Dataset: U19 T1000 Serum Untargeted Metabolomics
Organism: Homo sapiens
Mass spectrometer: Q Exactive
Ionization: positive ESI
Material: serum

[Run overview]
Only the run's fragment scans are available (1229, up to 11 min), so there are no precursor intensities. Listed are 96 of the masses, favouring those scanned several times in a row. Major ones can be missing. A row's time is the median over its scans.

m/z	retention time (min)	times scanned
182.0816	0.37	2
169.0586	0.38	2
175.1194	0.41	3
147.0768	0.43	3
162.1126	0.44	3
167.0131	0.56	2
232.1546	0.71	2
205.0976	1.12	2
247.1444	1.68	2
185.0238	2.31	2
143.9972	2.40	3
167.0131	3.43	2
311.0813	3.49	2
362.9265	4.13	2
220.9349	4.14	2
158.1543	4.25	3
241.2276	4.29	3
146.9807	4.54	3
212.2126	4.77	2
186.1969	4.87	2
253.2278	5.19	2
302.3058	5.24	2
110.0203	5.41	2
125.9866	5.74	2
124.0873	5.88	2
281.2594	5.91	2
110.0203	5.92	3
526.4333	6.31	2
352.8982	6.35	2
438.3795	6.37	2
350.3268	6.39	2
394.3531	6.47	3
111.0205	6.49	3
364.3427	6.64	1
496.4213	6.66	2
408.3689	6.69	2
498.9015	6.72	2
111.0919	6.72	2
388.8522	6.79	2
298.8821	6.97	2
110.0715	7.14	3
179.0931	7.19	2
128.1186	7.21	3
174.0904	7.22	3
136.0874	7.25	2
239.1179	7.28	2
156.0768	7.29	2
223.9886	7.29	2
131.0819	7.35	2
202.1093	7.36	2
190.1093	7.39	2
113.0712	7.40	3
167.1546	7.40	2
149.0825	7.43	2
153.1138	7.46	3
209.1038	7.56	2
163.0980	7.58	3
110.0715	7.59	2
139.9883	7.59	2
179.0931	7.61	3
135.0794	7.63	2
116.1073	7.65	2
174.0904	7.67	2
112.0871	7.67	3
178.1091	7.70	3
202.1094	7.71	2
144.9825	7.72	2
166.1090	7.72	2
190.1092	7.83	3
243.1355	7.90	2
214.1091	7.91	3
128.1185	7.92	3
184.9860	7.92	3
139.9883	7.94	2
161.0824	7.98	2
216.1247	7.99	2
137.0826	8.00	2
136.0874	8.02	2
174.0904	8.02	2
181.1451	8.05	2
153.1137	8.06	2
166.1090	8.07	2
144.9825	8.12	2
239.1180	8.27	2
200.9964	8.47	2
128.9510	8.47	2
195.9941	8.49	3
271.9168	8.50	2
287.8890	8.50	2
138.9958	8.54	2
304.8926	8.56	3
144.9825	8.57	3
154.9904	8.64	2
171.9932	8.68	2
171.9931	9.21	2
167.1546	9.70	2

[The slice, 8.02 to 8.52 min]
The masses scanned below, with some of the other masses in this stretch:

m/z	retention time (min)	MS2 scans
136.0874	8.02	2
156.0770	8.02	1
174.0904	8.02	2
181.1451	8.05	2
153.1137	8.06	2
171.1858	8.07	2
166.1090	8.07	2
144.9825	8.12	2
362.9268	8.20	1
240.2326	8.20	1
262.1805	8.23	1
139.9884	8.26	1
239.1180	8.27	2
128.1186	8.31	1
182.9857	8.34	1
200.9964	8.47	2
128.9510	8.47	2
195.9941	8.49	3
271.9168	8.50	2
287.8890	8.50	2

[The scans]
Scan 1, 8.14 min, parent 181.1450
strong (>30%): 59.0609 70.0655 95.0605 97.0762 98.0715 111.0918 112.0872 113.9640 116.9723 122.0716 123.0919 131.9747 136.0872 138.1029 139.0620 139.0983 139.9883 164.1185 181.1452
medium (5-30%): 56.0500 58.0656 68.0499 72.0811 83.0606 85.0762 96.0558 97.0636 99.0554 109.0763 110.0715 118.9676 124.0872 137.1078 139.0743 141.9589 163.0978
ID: The ion is C9H17N4+. This scan alone may not settle the call.
Peak formulas, by exact mass:
- 56.0500 C3H6N+ (loss of C6H11N3)
- 58.0656 C3H8N+ (loss of C6H9N3)
- 59.0609 C2H7N2+ (loss of C7H10N2)
- 68.0499 C4H6N+ (loss of C5H11N3)
- 70.0655 C4H8N+ (loss of C5H9N3)
- 72.0811 C4H10N+ (loss of C5H7N3)
- 83.0606 C4H7N2+ (loss of C5H10N2)
- 85.0762 C4H9N2+ (loss of C5H8N2)
- 95.0605 C5H7N2+ (loss of C4H10N2)
- 96.0558 C4H6N3+ (loss of C5H11N)
- 97.0762 C5H9N2+ (loss of C4H8N2)
- 98.0715 C4H8N3+ (loss of C5H9N)
- 109.0763 C6H9N2+ (loss of C3H8N2)
- 110.0715 C5H8N3+ (loss of C4H9N)
- 111.0918 C6H11N2+ (loss of C3H6N2)
- 112.0872 C5H10N3+ (loss of C4H7N)
- 122.0716 C6H8N3+ (loss of C3H9N)
- 123.0919 C7H11N2+ (loss of C2H6N2)
- 124.0872 C6H10N3+ (loss of C3H7N)
- 136.0872 C7H10N3+ (loss of C2H7N)
- 137.1078 C8H13N2+ (loss of CH4N2)
- 138.1029 C7H12N3+ (loss of C2H5N)
- 139.0983 C6H11N4+ (loss of C3H6)
- 164.1185 C9H14N3+ (loss of NH3)
- 181.1452 C9H17N4+ (precursor)

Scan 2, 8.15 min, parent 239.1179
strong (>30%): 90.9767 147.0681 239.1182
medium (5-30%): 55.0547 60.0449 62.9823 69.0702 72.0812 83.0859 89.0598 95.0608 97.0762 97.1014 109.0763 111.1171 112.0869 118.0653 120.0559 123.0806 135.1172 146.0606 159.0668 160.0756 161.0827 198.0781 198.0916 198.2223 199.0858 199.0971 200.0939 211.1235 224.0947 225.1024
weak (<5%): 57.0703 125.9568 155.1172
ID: Tentative composition C15H15N2O+. This scan alone may not settle the call.

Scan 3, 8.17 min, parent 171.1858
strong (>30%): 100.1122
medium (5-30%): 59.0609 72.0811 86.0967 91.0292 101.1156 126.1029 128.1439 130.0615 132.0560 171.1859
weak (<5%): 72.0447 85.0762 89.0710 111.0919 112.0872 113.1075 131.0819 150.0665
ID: Ion C10H23N2+, likely [M+H]+ of C10H22N2; structure open.
Peak formulas, by exact mass:
- 59.0609 C2H7N2+ (loss of C8H16)
- 72.0811 C4H10N+ (loss of C6H13N)
- 85.0762 C4H9N2+ (loss of C6H14)
- 86.0967 C5H12N+ (loss of C5H11N)
- 100.1122 C6H14N+ (loss of C4H9N)
- 113.1075 C6H13N2+ (loss of C4H10)
- 128.1439 C8H18N+ (loss of C2H5N)
- 171.1859 C10H23N2+ (precursor)

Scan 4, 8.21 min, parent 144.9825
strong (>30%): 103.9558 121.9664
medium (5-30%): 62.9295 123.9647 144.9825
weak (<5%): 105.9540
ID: Reads as inorganic or metal-containing ion.

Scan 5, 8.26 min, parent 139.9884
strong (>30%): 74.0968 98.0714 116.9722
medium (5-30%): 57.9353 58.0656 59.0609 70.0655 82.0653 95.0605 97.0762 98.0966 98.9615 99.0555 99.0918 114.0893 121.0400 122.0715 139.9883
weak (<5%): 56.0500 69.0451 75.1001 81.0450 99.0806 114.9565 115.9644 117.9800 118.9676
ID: Reads as inorganic or metal-containing ion. This scan alone may not settle the call.

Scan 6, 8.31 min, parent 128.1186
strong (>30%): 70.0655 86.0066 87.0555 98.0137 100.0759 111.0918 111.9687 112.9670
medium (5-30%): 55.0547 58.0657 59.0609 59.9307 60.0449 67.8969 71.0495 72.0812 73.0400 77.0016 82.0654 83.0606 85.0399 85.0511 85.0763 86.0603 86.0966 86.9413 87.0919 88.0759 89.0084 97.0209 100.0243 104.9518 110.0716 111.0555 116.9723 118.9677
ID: Tentative composition C6H14N3+. Much of the strong signal is not assigned to this ion.

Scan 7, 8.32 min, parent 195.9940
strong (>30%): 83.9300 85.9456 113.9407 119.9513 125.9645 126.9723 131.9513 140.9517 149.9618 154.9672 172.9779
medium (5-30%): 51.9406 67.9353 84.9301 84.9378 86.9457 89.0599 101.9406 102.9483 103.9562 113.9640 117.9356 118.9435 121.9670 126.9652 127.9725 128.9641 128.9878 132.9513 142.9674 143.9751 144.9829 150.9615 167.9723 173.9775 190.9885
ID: Reads as inorganic or metal-containing ion.

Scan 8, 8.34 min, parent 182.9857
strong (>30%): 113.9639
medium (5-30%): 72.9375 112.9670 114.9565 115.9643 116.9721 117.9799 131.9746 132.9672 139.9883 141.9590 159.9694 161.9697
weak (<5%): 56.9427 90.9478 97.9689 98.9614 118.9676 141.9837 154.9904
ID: Reads as inorganic or metal-containing ion.

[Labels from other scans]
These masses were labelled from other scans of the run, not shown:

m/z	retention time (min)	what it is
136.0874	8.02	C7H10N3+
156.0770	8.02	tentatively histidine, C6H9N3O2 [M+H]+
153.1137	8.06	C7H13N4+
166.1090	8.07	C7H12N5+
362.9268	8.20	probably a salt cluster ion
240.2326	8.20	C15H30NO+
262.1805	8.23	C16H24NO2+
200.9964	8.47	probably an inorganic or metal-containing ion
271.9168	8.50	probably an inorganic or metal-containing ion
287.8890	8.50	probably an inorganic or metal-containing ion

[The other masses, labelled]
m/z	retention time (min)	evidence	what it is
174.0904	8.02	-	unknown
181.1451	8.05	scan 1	probably C9H17N4+
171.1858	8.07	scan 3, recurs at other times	probably C10H22N2 [M+H]+ (perhaps background, or a peak's tail)
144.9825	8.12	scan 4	probably an inorganic or metal-containing ion
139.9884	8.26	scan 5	probably an inorganic or metal-containing ion
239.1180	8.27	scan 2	tentatively C15H15N2O+
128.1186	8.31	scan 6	tentatively C6H14N3+ (the spectrum may be mixed)
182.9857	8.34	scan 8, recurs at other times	probably an inorganic or metal-containing ion (perhaps background, or a peak's tail)
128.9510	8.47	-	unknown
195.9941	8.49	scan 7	probably an inorganic or metal-containing ion